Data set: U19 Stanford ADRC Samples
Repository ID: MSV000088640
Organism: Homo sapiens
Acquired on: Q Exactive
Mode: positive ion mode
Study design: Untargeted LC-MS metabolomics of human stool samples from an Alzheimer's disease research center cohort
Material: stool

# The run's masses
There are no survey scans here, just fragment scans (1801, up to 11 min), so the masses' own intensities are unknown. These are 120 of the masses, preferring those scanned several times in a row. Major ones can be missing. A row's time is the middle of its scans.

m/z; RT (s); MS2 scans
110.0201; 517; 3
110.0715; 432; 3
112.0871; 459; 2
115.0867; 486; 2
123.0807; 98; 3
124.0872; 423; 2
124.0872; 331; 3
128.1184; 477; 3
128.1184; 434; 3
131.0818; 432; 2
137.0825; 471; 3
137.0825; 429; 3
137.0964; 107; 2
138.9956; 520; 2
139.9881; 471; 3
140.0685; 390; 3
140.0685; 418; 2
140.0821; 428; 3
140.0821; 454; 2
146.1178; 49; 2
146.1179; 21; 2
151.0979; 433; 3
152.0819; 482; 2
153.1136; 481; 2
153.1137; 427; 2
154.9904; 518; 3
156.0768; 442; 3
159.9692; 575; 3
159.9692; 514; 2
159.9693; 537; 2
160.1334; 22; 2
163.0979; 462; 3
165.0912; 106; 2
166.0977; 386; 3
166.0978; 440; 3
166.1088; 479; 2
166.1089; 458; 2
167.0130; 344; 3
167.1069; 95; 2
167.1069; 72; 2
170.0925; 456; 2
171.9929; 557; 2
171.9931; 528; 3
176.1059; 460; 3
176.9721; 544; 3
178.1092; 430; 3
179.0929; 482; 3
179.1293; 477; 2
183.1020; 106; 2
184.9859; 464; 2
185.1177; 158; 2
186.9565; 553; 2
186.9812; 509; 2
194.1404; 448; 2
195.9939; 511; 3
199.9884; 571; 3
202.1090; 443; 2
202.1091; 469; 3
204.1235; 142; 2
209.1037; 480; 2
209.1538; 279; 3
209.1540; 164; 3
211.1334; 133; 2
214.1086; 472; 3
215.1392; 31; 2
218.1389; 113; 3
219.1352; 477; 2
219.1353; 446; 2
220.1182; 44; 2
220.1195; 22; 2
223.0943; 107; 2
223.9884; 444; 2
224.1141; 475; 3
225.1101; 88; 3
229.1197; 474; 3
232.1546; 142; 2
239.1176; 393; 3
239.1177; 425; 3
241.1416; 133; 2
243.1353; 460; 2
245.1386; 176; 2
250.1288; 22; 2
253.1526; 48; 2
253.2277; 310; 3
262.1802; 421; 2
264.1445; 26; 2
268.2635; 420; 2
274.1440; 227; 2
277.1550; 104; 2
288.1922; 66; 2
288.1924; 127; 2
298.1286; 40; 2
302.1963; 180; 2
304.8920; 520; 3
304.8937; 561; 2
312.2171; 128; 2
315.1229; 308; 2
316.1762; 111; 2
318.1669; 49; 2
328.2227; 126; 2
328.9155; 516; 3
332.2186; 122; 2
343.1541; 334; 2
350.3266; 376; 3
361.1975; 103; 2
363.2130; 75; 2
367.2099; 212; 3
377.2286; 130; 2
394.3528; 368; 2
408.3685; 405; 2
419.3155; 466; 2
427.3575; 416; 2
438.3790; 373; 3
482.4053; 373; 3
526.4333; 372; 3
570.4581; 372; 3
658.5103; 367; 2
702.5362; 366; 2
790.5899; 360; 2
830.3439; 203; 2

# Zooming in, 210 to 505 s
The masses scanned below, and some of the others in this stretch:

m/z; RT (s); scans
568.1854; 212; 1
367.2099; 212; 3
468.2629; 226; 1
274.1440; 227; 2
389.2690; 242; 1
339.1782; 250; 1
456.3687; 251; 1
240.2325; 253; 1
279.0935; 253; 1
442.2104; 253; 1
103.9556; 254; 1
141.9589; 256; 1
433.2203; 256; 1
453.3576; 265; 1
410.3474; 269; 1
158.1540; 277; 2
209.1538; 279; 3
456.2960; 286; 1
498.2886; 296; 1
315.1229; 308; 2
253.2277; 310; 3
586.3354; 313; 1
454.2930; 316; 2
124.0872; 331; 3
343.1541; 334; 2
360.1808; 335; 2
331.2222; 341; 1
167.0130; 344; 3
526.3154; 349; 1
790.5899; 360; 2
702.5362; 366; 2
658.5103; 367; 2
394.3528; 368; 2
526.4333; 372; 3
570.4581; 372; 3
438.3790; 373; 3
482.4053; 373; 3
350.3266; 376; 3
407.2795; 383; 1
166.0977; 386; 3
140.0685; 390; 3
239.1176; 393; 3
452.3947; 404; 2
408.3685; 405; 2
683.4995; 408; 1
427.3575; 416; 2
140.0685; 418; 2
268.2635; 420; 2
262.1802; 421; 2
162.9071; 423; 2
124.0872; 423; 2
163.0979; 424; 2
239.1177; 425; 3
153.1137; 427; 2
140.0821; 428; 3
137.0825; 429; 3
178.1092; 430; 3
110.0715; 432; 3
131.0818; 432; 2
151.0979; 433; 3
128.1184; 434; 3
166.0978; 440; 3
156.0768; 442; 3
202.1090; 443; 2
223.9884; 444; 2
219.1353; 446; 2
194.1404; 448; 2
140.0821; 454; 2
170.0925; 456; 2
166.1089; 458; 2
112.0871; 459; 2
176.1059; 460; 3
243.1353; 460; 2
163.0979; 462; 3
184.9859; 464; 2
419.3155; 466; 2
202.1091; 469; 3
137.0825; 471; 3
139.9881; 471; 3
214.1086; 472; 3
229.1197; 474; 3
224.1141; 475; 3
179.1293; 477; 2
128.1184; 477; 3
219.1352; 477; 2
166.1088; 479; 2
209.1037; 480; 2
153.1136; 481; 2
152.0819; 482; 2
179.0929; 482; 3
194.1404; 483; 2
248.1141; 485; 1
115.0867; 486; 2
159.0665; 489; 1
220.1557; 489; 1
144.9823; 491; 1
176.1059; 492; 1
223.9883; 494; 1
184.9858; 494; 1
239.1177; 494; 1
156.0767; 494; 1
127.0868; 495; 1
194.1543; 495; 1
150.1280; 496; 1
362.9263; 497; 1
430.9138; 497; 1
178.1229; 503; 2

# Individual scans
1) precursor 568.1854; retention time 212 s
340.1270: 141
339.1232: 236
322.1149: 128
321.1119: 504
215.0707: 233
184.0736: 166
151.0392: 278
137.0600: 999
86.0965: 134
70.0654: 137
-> Fragments with one fitting formula: 137.0600 C8H9O2+, 86.0965 C5H12N+, 70.0654 C4H8N+. No formula scored well. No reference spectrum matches.

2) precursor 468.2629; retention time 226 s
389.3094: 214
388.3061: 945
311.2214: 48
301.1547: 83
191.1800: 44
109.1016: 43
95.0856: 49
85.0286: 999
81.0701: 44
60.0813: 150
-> Neutral losses: SO3 to 388.3061. Fragments with one fitting formula: 85.0286 C4H5O2+, 60.0813 C3H10N+. Possible markers: 85.0286 (the acylcarnitine marker). Tentative formulas, best first: C21H42NO8S+ 0.21. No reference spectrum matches.

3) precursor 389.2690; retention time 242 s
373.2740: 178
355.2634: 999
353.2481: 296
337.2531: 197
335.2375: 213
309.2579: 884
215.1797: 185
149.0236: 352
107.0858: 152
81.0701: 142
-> Composition C24H37O4+; not identified further. (p = 1.00). Class: Steroids and steroid derivatives.
Peaks: 81.0701 C6H9+ | 107.0858 C8H11+ | 149.0236 C8H5O3+ | 215.1797 C16H23+ | 309.2579 C23H33+ | 335.2375 C24H31O+ | 353.2481 C24H33O2+

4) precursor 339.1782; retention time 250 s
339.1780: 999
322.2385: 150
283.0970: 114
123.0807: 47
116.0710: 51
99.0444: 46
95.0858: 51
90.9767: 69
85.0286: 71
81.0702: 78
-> Composition C16H28NaO6+; not identified further. This ion alone may not settle the call.

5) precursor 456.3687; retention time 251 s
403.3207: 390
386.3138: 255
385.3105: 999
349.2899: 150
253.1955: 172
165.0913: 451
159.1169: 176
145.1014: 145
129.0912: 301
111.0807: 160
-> Tentatively CC(O)C(O)CCC(C)C1CCC2C3C(O)CC4CC(O)CCC4(C)C3CC(O)C12C or a related isomer (C26H46O5, [M+NH4]+). (p = 0.52). Class: Steroids and steroid derivatives.
Chance of each structure for C26H46O5 [M+NH4]+: CC(O)C(O)CCC(C)C1CCC2C3C(O)CC4CC(O)CCC4(C)C3CC(O)C12C: 0.22 | CC(CCC(O)CCO)C1CCC2C3C(O)CC4CC(O)CCC4(C)C3CC(O)C12C: 0.13 | something else: 0.65
Peaks: 111.0807 C7H11O+ | 129.0912 C7H13O2+ | 145.1014 C11H13+ | 159.1169 C12H15+ | 165.0913 C10H13O2+ | 385.3105 C26H41O2+ | 403.3207 C26H43O3+

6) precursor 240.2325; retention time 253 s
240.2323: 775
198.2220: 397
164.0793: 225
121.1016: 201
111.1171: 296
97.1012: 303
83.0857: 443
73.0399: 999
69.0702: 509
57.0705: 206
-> Tentative composition C15H30NO+. Possibly formed in the source. (p = 0.83).
Peaks: 57.0705 C4H9+ | 69.0702 C5H9+ | 83.0857 C6H11+ | 97.1012 C7H13+ | 111.1171 C8H15+ | 121.1016 C9H13+ | 198.2220 C13H28N+ | 240.2323 C15H30NO+ (precursor)

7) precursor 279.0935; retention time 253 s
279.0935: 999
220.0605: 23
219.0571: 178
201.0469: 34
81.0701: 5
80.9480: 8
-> Tentative composition C18H16OP+.

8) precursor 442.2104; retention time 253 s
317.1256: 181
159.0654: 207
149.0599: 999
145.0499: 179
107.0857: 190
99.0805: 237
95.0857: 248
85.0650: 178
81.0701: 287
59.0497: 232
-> C18H36NO9S+; most likely C18H32O9S as [M+NH4]+. No structure assigned. A better scan would help confirm this. (p = 0.87).
Peaks: 59.0497 C3H7O+ | 81.0701 C6H9+ | 85.0650 C5H9O+ | 95.0857 C7H11+ | 99.0805 C6H11O+ | 107.0857 C8H11+ | 145.0499 C6H9O4+ | 149.0599 C9H9O2+ | 159.0654 C7H11O4+

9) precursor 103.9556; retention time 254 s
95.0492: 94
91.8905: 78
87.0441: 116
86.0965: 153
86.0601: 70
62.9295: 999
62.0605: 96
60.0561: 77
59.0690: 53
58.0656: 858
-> No formula scored well. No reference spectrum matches.

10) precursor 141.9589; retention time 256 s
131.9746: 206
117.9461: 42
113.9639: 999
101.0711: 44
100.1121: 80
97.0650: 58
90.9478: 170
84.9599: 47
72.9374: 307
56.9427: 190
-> Reads as inorganic or metal-containing ion. (p = 0.80)

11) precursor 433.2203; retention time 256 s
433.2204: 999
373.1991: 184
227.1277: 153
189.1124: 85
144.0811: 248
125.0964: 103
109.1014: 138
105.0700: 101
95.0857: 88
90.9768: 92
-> Tentative composition C22H34NaO7+. (p = 0.59).
Peaks: 95.0857 C7H11+ | 105.0700 C8H9+ | 109.1014 C8H13+ | 125.0964 C8H13O+ | 189.1124 C9H17O4+ | 227.1277 C12H19O4+ | 373.1991 C20H30NaO5+ | 433.2204 C22H34NaO7+ (precursor)

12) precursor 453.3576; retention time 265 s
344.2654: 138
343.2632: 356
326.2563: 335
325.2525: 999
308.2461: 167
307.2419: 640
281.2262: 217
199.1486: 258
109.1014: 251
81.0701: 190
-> Composition C27H49O5+; not identified further. Some main peaks are unassigned, so the spectrum may be mixed.

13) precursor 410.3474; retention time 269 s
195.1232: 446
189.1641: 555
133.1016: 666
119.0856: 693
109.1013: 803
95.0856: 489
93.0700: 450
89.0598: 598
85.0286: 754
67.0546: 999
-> Tentative composition C21H48NO6+. A better scan would help confirm this. (p = 0.90).
Peaks: 67.0546 C5H7+ | 85.0286 C4H5O2+ | 93.0700 C7H9+ | 95.0856 C7H11+ | 109.1013 C8H13+ | 119.0856 C9H11+ | 133.1016 C10H13+ | 189.1641 C14H21+ | 195.1232 C8H19O5+

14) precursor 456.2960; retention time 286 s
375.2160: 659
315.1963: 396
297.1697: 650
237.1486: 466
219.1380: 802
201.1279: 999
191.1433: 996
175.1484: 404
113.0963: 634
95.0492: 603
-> Tentatively C=CC1(C)CC(=O)C2(O)C(C)(O1)C(OC(=O)CCC)C(O)C1C(C)(C)CCC(O)C12C or a related isomer (C24H38O7, [M+NH4]+). (p = 0.51). Class: Prenol lipids.
Peaks: 95.0492 C6H7O+ | 113.0963 C7H13O+ | 175.1484 C13H19+ | 191.1433 C13H19O+ | 201.1279 C14H17O+ | 219.1380 C14H19O2+ | 237.1486 C14H21O3+ | 297.1697 C16H25O5+ | 375.2160 C22H31O5+

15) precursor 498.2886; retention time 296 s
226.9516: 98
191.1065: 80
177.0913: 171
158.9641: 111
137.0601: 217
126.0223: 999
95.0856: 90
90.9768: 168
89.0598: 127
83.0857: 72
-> C26H44NO6S+; most likely C26H43NO6S as [M+H]+. No structure assigned. (p = 0.84).
Peaks: 83.0857 C6H11+ | 95.0856 C7H11+ | 126.0223 C2H8NO3S+ | 137.0601 C8H9O2+ | 177.0913 C11H13O2+ | 191.1065 C12H15O2+

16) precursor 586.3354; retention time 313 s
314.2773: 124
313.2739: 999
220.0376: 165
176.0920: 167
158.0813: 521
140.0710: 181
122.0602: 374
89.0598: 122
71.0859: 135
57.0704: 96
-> Tentative composition C26H53NO11P+. (p = 0.72).
Peaks: 57.0704 C4H9+ | 71.0859 C5H11+ | 89.0598 C4H9O2+ | 122.0602 C7H8NO+ | 140.0710 C7H10NO2+ | 158.0813 C7H12NO3+ | 176.0920 C7H14NO4+ | 220.0376 C7H11NO5P+ | 313.2739 C19H37O3+

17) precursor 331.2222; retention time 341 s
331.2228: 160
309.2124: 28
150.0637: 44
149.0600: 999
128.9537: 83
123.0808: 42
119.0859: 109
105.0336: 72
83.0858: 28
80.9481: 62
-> Fragments with one fitting formula: 119.0859 C9H11+. Tentative formulas, best first: C16H31N2O5+ 0.28. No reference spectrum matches.

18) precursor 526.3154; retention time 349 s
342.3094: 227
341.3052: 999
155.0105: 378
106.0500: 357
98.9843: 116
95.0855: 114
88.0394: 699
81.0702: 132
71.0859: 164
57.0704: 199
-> A weak lead: LPS 18:0, C24H48NO9P, [M+H]+. (p = 0.68).
Peaks: 57.0704 C4H9+ | 71.0859 C5H11+ | 81.0702 C6H9+ | 88.0394 C3H6NO2+ | 95.0855 C7H11+ | 98.9843 H4O4P+ | 106.0500 C3H8NO3+ | 155.0105 C3H8O5P+ | 341.3052 C21H41O3+

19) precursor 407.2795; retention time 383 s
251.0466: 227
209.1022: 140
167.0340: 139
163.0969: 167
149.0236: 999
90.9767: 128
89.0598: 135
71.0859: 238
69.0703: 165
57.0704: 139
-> C24H39O5+; most likely C24H38O5 as [M+H]+. No structure assigned. (p = 0.73).
Peaks: 57.0704 C4H9+ | 69.0703 C5H9+ | 71.0859 C5H11+ | 149.0236 C8H5O3+ | 163.0969 C7H15O4+ | 167.0340 C8H7O4+

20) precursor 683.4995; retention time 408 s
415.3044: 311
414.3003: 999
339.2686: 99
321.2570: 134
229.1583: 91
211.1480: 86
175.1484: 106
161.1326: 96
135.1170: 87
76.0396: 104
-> Fragments with one fitting formula: 161.1326 C12H17+, 135.1170 C10H15+, 76.0396 C2H6NO2+. No formula scored well. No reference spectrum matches.

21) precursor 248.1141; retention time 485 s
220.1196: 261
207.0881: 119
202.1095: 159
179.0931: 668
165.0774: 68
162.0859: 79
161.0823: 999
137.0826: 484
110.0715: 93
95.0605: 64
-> Tentative composition C11H14N5O2+. (p = 0.61).
Peaks: 95.0605 C5H7N2+ | 110.0715 C5H8N3+ | 137.0826 C6H9N4+ | 161.0823 C8H9N4+ | 165.0774 C7H9N4O+ | 179.0931 C8H11N4O+ | 202.1095 C10H12N5+ | 207.0881 C9H11N4O2+ | 220.1196 C10H14N5O+

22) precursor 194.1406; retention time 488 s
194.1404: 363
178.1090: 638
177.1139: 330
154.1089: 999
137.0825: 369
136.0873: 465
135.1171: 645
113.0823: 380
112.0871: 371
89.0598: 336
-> Tentative composition C9H16N5+. (p = 0.57).
Peaks: 112.0871 C5H10N3+ | 113.0823 C4H9N4+ | 136.0873 C7H10N3+ | 137.0825 C6H9N4+ | 154.1089 C6H12N5+ | 178.1090 C8H12N5+ | 194.1404 C9H16N5+ (precursor)

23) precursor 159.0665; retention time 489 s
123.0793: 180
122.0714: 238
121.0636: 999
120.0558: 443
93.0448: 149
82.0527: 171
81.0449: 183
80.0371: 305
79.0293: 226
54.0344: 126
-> Tentative formulas, best first: C8H7N4+ 0.88. If C8H7N4+: fragment formulas: 120.0558 C6H6N3+, 93.0448 C5H5N2+, 81.0449 C4H5N2+, 79.0293 C4H3N2+, 54.0344 C3H4N+. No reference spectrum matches.

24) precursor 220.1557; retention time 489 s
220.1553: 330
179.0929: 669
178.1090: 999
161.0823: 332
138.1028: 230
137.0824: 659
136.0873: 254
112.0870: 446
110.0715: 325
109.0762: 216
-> Tentative composition C11H18N5+. (p = 0.52).
Peaks: 109.0762 C6H9N2+ | 110.0715 C5H8N3+ | 112.0870 C5H10N3+ | 136.0873 C7H10N3+ | 137.0824 C6H9N4+ | 138.1028 C7H12N3+ | 161.0823 C8H9N4+ | 178.1090 C8H12N5+ | 220.1553 C11H18N5+ (precursor)

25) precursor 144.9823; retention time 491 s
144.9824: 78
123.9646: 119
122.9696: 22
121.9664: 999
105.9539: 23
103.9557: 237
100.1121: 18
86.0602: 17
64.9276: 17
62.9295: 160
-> Reads as inorganic or metal-containing ion. (p = 0.80)

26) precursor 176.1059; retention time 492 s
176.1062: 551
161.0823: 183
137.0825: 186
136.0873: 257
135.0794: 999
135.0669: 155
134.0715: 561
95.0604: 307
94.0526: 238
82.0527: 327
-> Fragments with one fitting formula: 161.0823 C8H9N4+, 137.0825 C6H9N4+, 136.0873 C7H10N3+, 135.0669 C6H7N4+, 134.0715 C7H8N3+. No formula scored well. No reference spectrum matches.

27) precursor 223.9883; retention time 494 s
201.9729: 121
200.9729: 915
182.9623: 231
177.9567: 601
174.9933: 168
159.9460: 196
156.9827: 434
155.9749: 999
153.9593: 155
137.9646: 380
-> Reads as inorganic or metal-containing ion. (p = 0.80)

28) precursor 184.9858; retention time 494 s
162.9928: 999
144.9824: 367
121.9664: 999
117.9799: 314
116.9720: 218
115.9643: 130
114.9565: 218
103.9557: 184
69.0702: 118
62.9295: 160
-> Reads as inorganic or metal-containing ion. A better scan would help confirm this. (p = 0.78)

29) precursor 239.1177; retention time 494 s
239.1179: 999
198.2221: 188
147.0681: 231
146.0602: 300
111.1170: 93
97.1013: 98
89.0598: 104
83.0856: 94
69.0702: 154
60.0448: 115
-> Tentative composition C15H15N2O+. A better scan would help confirm this. (p = 0.67).
Peaks: 60.0448 C2H6NO+ | 69.0702 C5H9+ | 146.0602 C9H8NO+ | 147.0681 C9H9NO+• | 239.1179 C15H15N2O+ (precursor)

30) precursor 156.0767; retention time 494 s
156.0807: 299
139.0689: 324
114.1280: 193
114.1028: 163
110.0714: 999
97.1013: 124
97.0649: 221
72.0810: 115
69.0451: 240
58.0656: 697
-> Tentatively histidine, NC(Cc1c[nH]cn1)C(=O)O (C6H9N3O2, [M+H]+). (p = 0.55).
Chance of each structure for C6H9N3O2 [M+H]+: histidine, NC(Cc1c[nH]cn1)C(=O)O: 0.55 | something else: 0.45
Peaks: 58.0656 C3H8N+ | 69.0451 C3H5N2+ | 72.0810 C4H10N+ | 110.0714 C5H8N3+

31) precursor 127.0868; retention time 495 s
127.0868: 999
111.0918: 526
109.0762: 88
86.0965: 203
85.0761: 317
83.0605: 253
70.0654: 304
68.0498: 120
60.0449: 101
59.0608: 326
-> Composition C6H11N2O+; not identified further. (p = 1.00).
Peaks: 59.0608 C2H7N2+ | 60.0449 C2H6NO+ | 68.0498 C4H6N+ | 70.0654 C4H8N+ | 83.0605 C4H7N2+ | 85.0761 C4H9N2+ | 109.0762 C6H9N2+ | 127.0868 C6H11N2O+ (precursor)

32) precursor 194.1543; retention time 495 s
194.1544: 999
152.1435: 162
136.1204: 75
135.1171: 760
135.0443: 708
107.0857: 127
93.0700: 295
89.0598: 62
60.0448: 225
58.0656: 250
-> C12H20NO+; most likely C12H19NO as [M+H]+. No structure assigned. (p = 0.85).
Chance of each structure for C12H19NO [M+H]+: N-(1-adamantyl)acetamide, CC(=O)NC12CC3CC(CC(C3)C1)C2: 0.06 | N-(4,7,7-trimethyl-3-bicyclo[4.1.0]hept-4-enyl)acetamide, CC(=O)NC1CC2C(C=C1C)C2(C)C: 0.04 | something else: 0.90
Peaks: 58.0656 C3H8N+ | 60.0448 C2H6NO+ | 93.0700 C7H9+ | 107.0857 C8H11+ | 135.1171 C10H15+ | 152.1435 C10H18N+ | 194.1544 C12H20NO+ (precursor)

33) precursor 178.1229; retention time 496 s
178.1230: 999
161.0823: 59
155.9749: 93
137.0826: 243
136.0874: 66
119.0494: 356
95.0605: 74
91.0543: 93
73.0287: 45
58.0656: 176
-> C11H16NO+; most likely C11H16NO as [M]+. No structure assigned. (p = 0.81).
Chance of each structure for C11H16NO [M]+: trimethyl(phenacyl)azanium, C[N+](C)(C)CC(=O)c1ccccc1: 0.32 | (3-formylphenyl)methyl-trimethylazanium, C[N+](C)(C)Cc1cccc(C=O)c1: 0.04 | (2-formylphenyl)methyl-trimethylazanium, C[N+](C)(C)Cc1ccccc1C=O: 0.03 | something else: 0.61
Peaks: 58.0656 C3H8N+ | 91.0543 C7H7+ | 119.0494 C8H7O+ | 178.1230 C11H16NO+ (precursor)

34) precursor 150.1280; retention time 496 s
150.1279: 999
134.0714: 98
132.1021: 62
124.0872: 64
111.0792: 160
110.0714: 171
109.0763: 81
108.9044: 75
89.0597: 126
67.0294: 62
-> Tentative composition C10H16N+.

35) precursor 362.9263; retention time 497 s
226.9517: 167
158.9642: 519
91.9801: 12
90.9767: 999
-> Reads as salt cluster ion. (p = 0.94)

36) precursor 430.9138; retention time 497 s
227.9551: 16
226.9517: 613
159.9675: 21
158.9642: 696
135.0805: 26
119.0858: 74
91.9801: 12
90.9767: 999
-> Reads as salt cluster ion. (p = 0.84)

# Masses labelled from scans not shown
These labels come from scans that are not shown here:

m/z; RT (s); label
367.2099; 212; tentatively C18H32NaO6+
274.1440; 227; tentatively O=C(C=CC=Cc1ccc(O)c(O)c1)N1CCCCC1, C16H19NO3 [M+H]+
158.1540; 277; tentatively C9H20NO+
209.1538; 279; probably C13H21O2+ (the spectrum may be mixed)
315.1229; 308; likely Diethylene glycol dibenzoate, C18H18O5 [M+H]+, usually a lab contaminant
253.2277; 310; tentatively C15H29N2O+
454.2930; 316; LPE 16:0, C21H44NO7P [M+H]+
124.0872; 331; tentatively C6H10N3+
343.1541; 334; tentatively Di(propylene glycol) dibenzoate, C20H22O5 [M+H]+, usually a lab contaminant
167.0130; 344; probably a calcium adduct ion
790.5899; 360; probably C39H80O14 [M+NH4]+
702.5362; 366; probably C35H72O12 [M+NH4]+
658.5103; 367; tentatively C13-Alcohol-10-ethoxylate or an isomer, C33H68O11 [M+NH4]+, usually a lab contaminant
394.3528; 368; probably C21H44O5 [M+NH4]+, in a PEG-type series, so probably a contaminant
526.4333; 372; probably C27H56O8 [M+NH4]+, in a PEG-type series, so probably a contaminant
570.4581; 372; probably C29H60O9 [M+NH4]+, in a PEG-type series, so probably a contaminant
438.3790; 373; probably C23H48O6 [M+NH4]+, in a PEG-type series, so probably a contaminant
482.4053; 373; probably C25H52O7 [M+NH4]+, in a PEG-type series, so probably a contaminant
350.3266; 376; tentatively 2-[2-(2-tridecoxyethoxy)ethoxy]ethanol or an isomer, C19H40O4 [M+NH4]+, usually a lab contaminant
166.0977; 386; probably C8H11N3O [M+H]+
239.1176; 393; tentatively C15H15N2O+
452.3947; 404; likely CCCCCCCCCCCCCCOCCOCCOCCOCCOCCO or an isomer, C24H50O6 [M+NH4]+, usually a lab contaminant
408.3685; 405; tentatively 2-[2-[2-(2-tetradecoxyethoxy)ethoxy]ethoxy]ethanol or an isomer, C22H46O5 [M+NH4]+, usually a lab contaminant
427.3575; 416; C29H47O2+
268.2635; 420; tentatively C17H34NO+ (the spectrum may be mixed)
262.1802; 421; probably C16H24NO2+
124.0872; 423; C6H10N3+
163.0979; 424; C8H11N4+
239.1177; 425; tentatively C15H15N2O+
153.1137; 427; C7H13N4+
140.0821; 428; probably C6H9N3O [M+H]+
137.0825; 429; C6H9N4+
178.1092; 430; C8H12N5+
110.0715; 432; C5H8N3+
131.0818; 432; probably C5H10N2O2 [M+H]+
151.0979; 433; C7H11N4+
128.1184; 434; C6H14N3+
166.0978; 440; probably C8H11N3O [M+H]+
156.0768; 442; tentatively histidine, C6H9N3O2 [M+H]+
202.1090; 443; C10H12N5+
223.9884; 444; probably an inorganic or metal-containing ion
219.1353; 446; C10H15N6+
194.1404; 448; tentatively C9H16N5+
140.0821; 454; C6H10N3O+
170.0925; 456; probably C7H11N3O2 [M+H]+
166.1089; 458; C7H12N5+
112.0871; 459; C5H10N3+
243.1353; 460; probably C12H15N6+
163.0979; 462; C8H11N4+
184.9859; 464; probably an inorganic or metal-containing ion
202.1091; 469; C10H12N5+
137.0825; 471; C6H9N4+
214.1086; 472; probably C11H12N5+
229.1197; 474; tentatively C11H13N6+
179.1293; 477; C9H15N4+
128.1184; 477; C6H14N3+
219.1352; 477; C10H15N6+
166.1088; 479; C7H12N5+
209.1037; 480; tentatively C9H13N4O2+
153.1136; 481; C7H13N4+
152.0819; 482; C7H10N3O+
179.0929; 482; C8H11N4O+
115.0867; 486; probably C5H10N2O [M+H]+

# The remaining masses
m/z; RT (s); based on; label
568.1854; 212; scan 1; unknown
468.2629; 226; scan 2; unknown
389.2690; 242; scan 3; C24H37O4+
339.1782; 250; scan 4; probably C16H28NaO6+
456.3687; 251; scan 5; tentatively CC(O)C(O)CCC(C)C1CCC2C3C(O)CC4CC(O)CCC4(C)C3CC(O)C12C or an isomer, C26H46O5 [M+NH4]+
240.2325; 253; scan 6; tentatively C15H30NO+
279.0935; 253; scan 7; tentatively C18H16OP+
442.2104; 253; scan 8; probably C18H32O9S [M+NH4]+
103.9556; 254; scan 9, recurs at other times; unknown (perhaps background, or a peak's tail)
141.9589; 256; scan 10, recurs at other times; probably an inorganic or metal-containing ion (perhaps background, or a peak's tail)
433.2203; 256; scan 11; tentatively C22H34NaO7+
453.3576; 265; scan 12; probably C27H49O5+ (the spectrum may be mixed)
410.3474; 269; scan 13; tentatively C21H48NO6+
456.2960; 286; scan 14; tentatively C=CC1(C)CC(=O)C2(O)C(C)(O1)C(OC(=O)CCC)C(O)C1C(C)(C)CCC(O)C12C or an isomer, C24H38O7 [M+NH4]+
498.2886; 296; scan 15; probably C26H43NO6S [M+H]+
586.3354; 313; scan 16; tentatively C26H53NO11P+
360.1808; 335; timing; probably [M+NH4]+ of the molecule that gives 343.1541 (tentatively Di(propylene glycol) dibenzoate), usually a lab contaminant
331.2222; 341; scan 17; unknown
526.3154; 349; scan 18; tentatively LPS 18:0, C24H48NO9P [M+H]+
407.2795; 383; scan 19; probably C24H38O5 [M+H]+
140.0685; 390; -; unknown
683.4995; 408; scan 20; unknown
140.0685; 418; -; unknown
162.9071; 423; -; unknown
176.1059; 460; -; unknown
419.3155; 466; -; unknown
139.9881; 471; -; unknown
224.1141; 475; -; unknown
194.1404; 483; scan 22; tentatively C9H16N5+
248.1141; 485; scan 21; tentatively C11H14N5O2+
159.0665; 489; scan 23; unknown
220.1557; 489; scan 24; tentatively C11H18N5+
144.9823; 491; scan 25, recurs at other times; probably an inorganic or metal-containing ion (perhaps background, or a peak's tail)
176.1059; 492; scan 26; unknown
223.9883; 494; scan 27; probably an inorganic or metal-containing ion
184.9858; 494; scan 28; probably an inorganic or metal-containing ion
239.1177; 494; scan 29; tentatively C15H15N2O+
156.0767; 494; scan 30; tentatively histidine, C6H9N3O2 [M+H]+
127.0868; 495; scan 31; C6H11N2O+
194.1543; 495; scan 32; probably C12H19NO [M+H]+
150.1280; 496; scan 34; tentatively C10H16N+
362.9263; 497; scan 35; probably a salt cluster ion
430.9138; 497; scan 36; probably a salt cluster ion
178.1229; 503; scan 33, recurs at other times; probably C11H16NO [M]+ (perhaps background, or a peak's tail)

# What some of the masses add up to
- At 334 s, 2 masses probably come from one molecule, tentatively Di(propylene glycol) dibenzoate (C20H22O5), usually a lab contaminant: 343.1541 [M+H]+ and 360.1808 [M+NH4]+.